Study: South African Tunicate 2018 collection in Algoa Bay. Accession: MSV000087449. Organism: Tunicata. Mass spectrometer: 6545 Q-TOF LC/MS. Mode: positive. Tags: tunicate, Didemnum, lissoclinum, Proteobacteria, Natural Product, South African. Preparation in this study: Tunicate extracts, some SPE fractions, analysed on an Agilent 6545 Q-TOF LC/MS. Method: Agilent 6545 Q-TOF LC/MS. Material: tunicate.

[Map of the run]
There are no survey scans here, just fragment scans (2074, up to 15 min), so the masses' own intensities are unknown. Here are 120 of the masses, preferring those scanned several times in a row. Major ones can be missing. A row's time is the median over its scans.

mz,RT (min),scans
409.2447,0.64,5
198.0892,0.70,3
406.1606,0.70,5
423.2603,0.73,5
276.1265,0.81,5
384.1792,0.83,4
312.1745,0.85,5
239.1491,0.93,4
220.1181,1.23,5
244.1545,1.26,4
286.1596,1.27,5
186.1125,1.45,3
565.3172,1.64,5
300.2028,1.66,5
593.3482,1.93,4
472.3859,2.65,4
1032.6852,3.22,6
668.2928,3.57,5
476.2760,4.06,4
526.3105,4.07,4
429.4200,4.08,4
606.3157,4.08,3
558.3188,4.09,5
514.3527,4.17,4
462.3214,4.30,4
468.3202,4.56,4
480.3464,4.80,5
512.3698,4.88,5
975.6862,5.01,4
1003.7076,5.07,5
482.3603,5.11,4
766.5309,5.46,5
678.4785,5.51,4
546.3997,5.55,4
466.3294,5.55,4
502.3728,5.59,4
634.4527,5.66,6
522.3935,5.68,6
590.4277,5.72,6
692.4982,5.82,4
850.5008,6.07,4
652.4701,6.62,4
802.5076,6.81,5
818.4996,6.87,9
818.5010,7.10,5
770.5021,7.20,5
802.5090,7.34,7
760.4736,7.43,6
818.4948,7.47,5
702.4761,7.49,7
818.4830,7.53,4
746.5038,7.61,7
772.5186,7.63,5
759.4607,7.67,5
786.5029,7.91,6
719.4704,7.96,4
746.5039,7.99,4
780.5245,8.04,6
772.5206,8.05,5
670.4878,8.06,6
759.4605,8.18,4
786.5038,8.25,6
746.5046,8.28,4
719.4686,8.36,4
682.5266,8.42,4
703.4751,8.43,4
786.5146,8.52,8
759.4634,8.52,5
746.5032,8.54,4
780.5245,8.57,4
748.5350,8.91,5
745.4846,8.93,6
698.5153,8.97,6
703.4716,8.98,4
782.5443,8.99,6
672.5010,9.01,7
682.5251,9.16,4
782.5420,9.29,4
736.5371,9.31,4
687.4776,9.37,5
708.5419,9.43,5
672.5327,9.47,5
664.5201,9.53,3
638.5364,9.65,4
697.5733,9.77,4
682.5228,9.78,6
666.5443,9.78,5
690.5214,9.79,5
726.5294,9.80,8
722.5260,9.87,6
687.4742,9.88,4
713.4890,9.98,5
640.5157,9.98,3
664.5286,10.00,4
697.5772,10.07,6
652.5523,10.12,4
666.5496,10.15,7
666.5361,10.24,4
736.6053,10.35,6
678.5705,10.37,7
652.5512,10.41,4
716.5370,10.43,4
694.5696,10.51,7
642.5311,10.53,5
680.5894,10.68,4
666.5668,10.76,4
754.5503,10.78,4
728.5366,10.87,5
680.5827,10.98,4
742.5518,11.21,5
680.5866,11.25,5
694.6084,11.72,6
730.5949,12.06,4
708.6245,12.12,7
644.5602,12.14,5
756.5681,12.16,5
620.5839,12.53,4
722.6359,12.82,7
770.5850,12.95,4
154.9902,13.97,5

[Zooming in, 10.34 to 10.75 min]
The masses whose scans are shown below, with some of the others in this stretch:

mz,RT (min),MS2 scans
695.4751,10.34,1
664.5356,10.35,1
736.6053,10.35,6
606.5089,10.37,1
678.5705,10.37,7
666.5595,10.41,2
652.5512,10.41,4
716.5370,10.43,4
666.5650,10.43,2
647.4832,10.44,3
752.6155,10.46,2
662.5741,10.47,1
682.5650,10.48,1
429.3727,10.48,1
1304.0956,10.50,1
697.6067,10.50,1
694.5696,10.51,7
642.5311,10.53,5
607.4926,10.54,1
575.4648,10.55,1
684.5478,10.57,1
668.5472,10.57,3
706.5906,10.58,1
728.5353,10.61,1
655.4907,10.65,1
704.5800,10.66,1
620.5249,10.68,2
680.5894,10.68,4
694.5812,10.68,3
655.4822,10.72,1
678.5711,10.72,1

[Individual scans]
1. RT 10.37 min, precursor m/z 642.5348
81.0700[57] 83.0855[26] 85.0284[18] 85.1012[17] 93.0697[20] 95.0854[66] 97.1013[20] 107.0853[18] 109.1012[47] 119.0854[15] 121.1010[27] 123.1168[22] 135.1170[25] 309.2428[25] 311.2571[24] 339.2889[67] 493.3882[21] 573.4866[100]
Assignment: Best ion formula, uncertain: C37H72NO7+. Confidence 0.56.
Fragment ions:
m/z 339.2889 C21H39O3+
m/z 311.2571 C19H35O3+
m/z 309.2428 C19H33O3+
m/z 135.1170 C10H15+
m/z 123.1168 C9H15+
m/z 121.1010 C9H13+
m/z 119.0854 C9H11+
m/z 109.1012 C8H13+
m/z 107.0853 C8H11+
m/z 97.1013 C7H13+
m/z 95.0854 C7H11+
m/z 93.0697 C7H9+
m/z 85.1012 C6H13+
m/z 85.0284 C4H5O2+
m/z 83.0855 C6H11+
m/z 81.0700 C6H9+

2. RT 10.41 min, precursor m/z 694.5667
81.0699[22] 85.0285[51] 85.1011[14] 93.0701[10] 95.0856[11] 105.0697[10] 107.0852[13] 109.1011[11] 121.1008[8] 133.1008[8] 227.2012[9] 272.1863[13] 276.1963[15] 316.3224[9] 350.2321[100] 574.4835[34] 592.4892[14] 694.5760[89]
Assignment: By mass alone: 133.1008 C10H13+, 121.1008 C9H13+, 109.1011 C8H13+, 107.0852 C8H11+, 105.0697 C8H9+, 95.0856 C7H11+, 93.0701 C7H9+, 85.1011 C6H13+, 85.0285 C4H5O2+, 81.0699 C6H9+. No confident formula. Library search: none.

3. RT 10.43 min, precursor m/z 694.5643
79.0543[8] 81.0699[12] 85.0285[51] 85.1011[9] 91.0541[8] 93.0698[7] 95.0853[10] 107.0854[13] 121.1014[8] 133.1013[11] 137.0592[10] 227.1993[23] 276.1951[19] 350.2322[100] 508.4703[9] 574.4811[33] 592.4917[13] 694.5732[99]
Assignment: By mass alone: 133.1013 C10H13+, 121.1014 C9H13+, 107.0854 C8H11+, 95.0853 C7H11+, 93.0698 C7H9+, 91.0541 C7H7+, 85.1011 C6H13+, 85.0285 C4H5O2+, 81.0699 C6H9+, 79.0543 C6H7+. Formula candidates: C41H76NO7+, score 0.28. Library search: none.

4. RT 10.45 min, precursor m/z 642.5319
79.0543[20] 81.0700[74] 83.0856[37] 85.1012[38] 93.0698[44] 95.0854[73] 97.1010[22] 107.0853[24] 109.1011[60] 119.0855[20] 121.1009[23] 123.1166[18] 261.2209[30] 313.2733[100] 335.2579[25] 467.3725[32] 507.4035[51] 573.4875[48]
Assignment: Likely formula C37H68O7 ([M+NH4]+, ion C37H72NO7+). A better scan would help confirm this. Confidence 0.79.
Fragment ions:
m/z 467.3725 C28H51O5+ (loss of C9H21NO2)
m/z 335.2579 C21H35O3+
m/z 313.2733 C19H37O3+
m/z 261.2209 C18H29O+
m/z 123.1166 C9H15+
m/z 121.1009 C9H13+
m/z 119.0855 C9H11+
m/z 109.1011 C8H13+
m/z 107.0853 C8H11+
m/z 97.1010 C7H13+
m/z 95.0854 C7H11+
m/z 93.0698 C7H9+
m/z 85.1012 C6H13+
m/z 83.0856 C6H11+
m/z 81.0700 C6H9+
m/z 79.0543 C6H7+

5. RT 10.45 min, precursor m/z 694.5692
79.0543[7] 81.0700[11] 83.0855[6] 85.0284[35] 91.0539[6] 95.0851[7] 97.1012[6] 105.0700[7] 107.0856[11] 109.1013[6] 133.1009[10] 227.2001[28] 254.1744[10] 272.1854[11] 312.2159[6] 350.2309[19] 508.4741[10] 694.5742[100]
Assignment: By mass alone: 133.1009 C10H13+, 109.1013 C8H13+, 107.0856 C8H11+, 105.0700 C8H9+, 97.1012 C7H13+, 95.0851 C7H11+, 91.0539 C7H7+, 85.0284 C4H5O2+, 83.0855 C6H11+, 81.0700 C6H9+, 79.0543 C6H7+. No confident formula. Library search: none.

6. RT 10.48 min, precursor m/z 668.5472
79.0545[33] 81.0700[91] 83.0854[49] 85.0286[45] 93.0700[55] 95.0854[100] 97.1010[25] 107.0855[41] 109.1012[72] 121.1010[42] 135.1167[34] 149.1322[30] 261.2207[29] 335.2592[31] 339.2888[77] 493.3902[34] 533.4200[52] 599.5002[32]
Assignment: Best ion formula, uncertain: C39H74NO7+.
Fragment ions:
m/z 493.3902 C30H53O5+ (loss of C9H21NO2)
m/z 339.2888 C21H39O3+
m/z 335.2592 C21H35O3+
m/z 261.2207 C18H29O+
m/z 149.1322 C11H17+
m/z 135.1167 C10H15+
m/z 121.1010 C9H13+
m/z 109.1012 C8H13+
m/z 107.0855 C8H11+
m/z 97.1010 C7H13+
m/z 95.0854 C7H11+
m/z 93.0700 C7H9+
m/z 85.0286 C4H5O2+
m/z 83.0854 C6H11+
m/z 81.0700 C6H9+
m/z 79.0545 C6H7+

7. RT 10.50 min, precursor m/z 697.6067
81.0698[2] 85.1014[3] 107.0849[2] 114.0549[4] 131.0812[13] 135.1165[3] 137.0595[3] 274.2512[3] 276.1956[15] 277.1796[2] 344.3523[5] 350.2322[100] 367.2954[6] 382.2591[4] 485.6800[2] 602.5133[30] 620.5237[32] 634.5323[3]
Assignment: By mass alone: 131.0812 C5H11N2O2+. Formula candidates: C41H81N2O6+, score 0.21. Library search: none.

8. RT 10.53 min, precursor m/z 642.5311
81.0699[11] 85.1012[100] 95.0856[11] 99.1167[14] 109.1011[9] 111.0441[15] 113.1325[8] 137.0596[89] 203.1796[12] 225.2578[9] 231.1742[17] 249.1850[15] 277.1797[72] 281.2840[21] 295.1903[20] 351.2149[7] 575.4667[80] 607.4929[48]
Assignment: Likely formula C37H68O7 ([M+NH4]+, ion C37H72NO7+). Confidence 0.91.
Fragment ions:
m/z 607.4929 C37H67O6+ (loss of H2O + NH3)
m/z 575.4667 C36H63O5+
m/z 351.2149 C20H31O5+
m/z 295.1903 C17H27O4+
m/z 281.2840 C19H37O+
m/z 277.1797 C17H25O3+
m/z 249.1850 C16H25O2+
m/z 231.1742 C16H23O+
m/z 225.2578 C16H33+
m/z 203.1796 C15H23+
m/z 137.0596 C8H9O2+
m/z 113.1325 C8H17+
m/z 111.0441 C6H7O2+
m/z 109.1011 C8H13+
m/z 99.1167 C7H15+
m/z 95.0856 C7H11+
m/z 85.1012 C6H13+
m/z 81.0699 C6H9+

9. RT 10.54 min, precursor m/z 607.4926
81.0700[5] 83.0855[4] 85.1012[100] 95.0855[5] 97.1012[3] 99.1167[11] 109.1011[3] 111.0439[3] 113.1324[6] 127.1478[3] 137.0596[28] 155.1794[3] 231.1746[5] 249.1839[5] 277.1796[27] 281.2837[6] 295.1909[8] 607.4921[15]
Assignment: Appears at about the same time as scan 4, and the two masses fit one molecule, C37H68O7, as [M+NH4]+ there and [M+H-H2O]+ here. So this ion is probably C37H67O6+.
Fragment ions:
m/z 607.4921 precursor
m/z 295.1909 C17H27O4+
m/z 281.2837 C19H37O+
m/z 277.1796 C17H25O3+
m/z 249.1839 C16H25O2+
m/z 231.1746 C16H23O+
m/z 137.0596 C8H9O2+
m/z 113.1324 C8H17+
m/z 99.1167 C7H15+
m/z 95.0855 C7H11+
m/z 85.1012 C6H13+
m/z 83.0855 C6H11+
m/z 81.0700 C6H9+

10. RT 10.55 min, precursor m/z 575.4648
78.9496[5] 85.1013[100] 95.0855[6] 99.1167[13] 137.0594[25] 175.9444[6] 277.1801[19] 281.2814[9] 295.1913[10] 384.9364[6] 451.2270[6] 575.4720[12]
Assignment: By mass alone: 99.1167 C7H15+, 95.0855 C7H11+, 85.1013 C6H13+. Formula candidates: C36H63O5+, score 0.43; C34H64NaO5+, score 0.08. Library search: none.

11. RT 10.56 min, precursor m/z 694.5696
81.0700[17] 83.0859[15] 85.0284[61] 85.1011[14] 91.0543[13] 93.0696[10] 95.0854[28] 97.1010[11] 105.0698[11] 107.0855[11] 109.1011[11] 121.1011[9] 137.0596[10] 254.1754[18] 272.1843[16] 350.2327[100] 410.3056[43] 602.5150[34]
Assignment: By mass alone: 121.1011 C9H13+, 109.1011 C8H13+, 107.0855 C8H11+, 105.0698 C8H9+, 97.1010 C7H13+, 95.0854 C7H11+, 93.0696 C7H9+, 91.0543 C7H7+, 85.1011 C6H13+, 85.0284 C4H5O2+, 83.0859 C6H11+, 81.0700 C6H9+. No confident formula. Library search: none.

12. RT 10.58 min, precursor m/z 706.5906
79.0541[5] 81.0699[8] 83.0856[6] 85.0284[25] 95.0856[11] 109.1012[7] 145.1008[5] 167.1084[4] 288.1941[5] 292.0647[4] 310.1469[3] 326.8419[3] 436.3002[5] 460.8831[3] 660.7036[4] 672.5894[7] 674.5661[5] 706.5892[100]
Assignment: Mass differences fit CH4O to 674.5661. By mass alone: 145.1008 C11H13+, 109.1012 C8H13+, 95.0856 C7H11+, 85.0284 C4H5O2+, 83.0856 C6H11+, 81.0699 C6H9+, 79.0541 C6H7+. No confident formula. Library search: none.

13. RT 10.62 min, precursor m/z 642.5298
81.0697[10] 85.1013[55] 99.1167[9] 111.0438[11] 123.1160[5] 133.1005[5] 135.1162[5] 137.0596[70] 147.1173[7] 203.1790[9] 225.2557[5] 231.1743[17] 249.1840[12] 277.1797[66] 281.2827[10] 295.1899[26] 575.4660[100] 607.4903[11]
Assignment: Likely formula C37H68O7 ([M+NH4]+, ion C37H72NO7+). Confidence 0.91.
Fragment ions:
m/z 607.4903 C37H67O6+ (loss of H2O + NH3)
m/z 575.4660 C36H63O5+
m/z 295.1899 C17H27O4+
m/z 281.2827 C19H37O+
m/z 277.1797 C17H25O3+
m/z 249.1840 C16H25O2+
m/z 231.1743 C16H23O+
m/z 203.1790 C15H23+
m/z 147.1173 C11H15+
m/z 137.0596 C8H9O2+
m/z 135.1162 C10H15+
m/z 133.1005 C10H13+
m/z 123.1160 C9H15+
m/z 111.0438 C6H7O2+
m/z 99.1167 C7H15+
m/z 85.1013 C6H13+
m/z 81.0697 C6H9+

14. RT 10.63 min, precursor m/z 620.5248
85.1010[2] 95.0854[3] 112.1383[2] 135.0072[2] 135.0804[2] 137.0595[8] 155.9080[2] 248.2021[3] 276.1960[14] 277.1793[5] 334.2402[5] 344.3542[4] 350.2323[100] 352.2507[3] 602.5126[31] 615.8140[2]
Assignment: Likely formula C38H69NO5 ([M+H]+, ion C38H70NO5+). Confidence 0.87.
Fragment ions:
m/z 602.5126 C38H68NO4+ (loss of H2O)
m/z 350.2323 C20H32NO4+
m/z 344.3542 C21H46NO2+
m/z 277.1793 C17H25O3+
m/z 276.1960 C17H26NO2+
m/z 137.0595 C8H9O2+

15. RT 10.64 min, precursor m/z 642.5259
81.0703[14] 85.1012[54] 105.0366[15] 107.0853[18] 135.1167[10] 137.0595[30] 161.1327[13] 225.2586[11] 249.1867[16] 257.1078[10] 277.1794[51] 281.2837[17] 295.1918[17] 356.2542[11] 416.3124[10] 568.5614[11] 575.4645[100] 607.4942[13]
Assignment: Likely formula C37H68O7 ([M+NH4]+, ion C37H72NO7+). Confidence 0.89.
Fragment ions:
m/z 607.4942 C37H67O6+ (loss of H2O + NH3)
m/z 575.4645 C36H63O5+
m/z 295.1918 C17H27O4+
m/z 281.2837 C19H37O+
m/z 277.1794 C17H25O3+
m/z 225.2586 C16H33+
m/z 161.1327 C12H17+
m/z 137.0595 C8H9O2+
m/z 135.1167 C10H15+
m/z 107.0853 C8H11+
m/z 85.1012 C6H13+
m/z 81.0703 C6H9+

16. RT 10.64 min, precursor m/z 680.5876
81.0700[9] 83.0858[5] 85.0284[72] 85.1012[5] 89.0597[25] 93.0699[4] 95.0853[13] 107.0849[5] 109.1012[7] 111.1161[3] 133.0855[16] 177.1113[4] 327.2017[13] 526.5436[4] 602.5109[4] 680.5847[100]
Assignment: By mass alone: 109.1012 C8H13+, 107.0849 C8H11+, 95.0853 C7H11+, 93.0699 C7H9+, 89.0597 C4H9O2+, 85.1012 C6H13+, 85.0284 C4H5O2+, 83.0858 C6H11+, 81.0700 C6H9+. No confident formula. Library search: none.

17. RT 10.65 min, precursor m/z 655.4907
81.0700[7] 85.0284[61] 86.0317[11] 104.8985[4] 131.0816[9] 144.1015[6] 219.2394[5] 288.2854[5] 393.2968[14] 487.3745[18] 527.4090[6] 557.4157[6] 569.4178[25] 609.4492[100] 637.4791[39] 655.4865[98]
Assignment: Mass differences fit H2O to 637.4791, C2H6O to 609.4492. By mass alone: 85.0284 C4H5O2+, 81.0700 C6H9+. Formula candidates: C36H67N2O8+, score 0.46. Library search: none.

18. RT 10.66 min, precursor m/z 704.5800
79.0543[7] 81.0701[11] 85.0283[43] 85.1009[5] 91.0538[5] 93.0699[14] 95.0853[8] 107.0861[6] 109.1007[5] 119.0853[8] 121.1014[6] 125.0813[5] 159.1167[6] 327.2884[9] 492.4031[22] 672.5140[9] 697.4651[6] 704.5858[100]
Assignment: Best ion formula, uncertain: C43H78NO6+. Confidence 0.61.
Fragment ions:
m/z 704.5858 precursor
m/z 492.4031 C30H54NO4+
m/z 327.2884 C20H39O3+
m/z 159.1167 C12H15+
m/z 121.1014 C9H13+
m/z 119.0853 C9H11+
m/z 109.1007 C8H13+
m/z 107.0861 C8H11+
m/z 95.0853 C7H11+
m/z 93.0699 C7H9+
m/z 91.0538 C7H7+
m/z 85.1009 C6H13+
m/z 85.0283 C4H5O2+
m/z 81.0701 C6H9+
m/z 79.0543 C6H7+

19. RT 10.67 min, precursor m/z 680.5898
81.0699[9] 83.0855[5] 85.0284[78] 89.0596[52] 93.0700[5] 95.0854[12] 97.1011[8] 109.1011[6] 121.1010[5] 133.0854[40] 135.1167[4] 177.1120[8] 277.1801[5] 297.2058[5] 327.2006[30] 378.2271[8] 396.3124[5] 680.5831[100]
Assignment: By mass alone: 135.1167 C10H15+, 121.1010 C9H13+, 109.1011 C8H13+, 97.1011 C7H13+, 95.0854 C7H11+, 93.0700 C7H9+, 89.0596 C4H9O2+, 85.0284 C4H5O2+, 83.0855 C6H11+, 81.0699 C6H9+. No confident formula. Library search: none.

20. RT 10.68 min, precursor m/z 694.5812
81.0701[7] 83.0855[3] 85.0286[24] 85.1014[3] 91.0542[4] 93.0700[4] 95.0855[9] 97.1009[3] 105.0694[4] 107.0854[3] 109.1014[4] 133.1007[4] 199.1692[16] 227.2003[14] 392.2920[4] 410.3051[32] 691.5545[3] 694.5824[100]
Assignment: By mass alone: 133.1007 C10H13+, 109.1014 C8H13+, 107.0854 C8H11+, 105.0694 C8H9+, 97.1009 C7H13+, 95.0855 C7H11+, 93.0700 C7H9+, 91.0542 C7H7+, 85.1014 C6H13+, 85.0286 C4H5O2+, 83.0855 C6H11+, 81.0701 C6H9+. No confident formula. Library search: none.

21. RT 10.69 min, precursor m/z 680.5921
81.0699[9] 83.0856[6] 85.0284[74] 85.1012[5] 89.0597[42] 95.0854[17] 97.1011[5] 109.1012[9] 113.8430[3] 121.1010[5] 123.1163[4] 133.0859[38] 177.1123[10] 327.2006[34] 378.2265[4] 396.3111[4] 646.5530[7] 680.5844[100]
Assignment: By mass alone: 121.1010 C9H13+, 109.1012 C8H13+, 97.1011 C7H13+, 95.0854 C7H11+, 89.0597 C4H9O2+, 85.1012 C6H13+, 85.0284 C4H5O2+, 83.0856 C6H11+, 81.0699 C6H9+. No confident formula. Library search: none.

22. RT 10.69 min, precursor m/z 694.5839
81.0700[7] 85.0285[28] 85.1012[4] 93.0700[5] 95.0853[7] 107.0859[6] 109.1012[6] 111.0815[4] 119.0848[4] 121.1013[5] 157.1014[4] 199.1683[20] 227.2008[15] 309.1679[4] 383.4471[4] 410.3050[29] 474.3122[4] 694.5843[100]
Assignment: By mass alone: 157.1014 C12H13+, 121.1013 C9H13+, 119.0848 C9H11+, 109.1012 C8H13+, 107.0859 C8H11+, 95.0853 C7H11+, 93.0700 C7H9+, 85.1012 C6H13+, 85.0285 C4H5O2+, 81.0700 C6H9+. Formula candidates: C37H81N3O6P+, score 0.08. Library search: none.

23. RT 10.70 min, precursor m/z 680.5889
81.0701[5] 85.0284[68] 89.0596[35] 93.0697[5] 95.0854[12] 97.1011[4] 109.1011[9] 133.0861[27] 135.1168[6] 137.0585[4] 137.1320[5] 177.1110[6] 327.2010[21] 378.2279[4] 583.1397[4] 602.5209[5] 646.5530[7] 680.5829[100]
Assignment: By mass alone: 137.1320 C10H17+, 135.1168 C10H15+, 133.0861 C6H13O3+, 109.1011 C8H13+, 97.1011 C7H13+, 95.0854 C7H11+, 93.0697 C7H9+, 89.0596 C4H9O2+, 85.0284 C4H5O2+, 81.0701 C6H9+. No confident formula. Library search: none.

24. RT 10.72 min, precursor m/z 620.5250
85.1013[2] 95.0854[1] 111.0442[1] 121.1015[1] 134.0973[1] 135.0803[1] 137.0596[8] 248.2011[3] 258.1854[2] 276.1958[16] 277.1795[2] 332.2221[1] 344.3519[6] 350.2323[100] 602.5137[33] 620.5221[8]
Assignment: Likely formula C38H69NO5 ([M+H]+, ion C38H70NO5+). Confidence 0.87.
Fragment ions:
m/z 620.5221 precursor
m/z 602.5137 C38H68NO4+ (loss of H2O)
m/z 350.2323 C20H32NO4+
m/z 344.3519 C21H46NO2+
m/z 276.1958 C17H26NO2+
m/z 137.0596 C8H9O2+

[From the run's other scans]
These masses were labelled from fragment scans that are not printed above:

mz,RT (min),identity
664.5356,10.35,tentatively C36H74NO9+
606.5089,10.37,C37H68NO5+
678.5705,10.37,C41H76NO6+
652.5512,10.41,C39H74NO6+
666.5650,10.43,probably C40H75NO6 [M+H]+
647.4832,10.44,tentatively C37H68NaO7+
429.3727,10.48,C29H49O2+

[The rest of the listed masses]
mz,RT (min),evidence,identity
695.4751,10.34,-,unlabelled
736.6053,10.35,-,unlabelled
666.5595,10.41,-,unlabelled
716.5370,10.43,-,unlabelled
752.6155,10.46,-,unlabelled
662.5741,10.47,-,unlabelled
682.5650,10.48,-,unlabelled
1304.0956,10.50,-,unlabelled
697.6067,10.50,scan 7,unlabelled
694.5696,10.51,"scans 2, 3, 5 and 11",unlabelled
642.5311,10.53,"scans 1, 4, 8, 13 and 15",probably C37H68O7 [M+NH4]+
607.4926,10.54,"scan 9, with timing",probably [M+H-H2O]+ of the molecule that gives 642.5311 (C37H68O7)
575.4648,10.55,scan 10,unlabelled
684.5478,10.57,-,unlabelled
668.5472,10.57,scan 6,tentatively C39H74NO7+
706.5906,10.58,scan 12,unlabelled
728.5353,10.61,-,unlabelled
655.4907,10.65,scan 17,unlabelled
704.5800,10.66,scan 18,tentatively C43H78NO6+
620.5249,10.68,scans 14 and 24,probably C38H69NO5 [M+H]+
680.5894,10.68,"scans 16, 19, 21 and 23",unlabelled
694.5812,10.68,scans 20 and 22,unlabelled
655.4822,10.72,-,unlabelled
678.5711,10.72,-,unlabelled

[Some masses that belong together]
- At 10.53 min, 2 masses probably come from one molecule, C37H68O7: 642.5311 [M+NH4]+ and 607.4926 [M+H-H2O]+.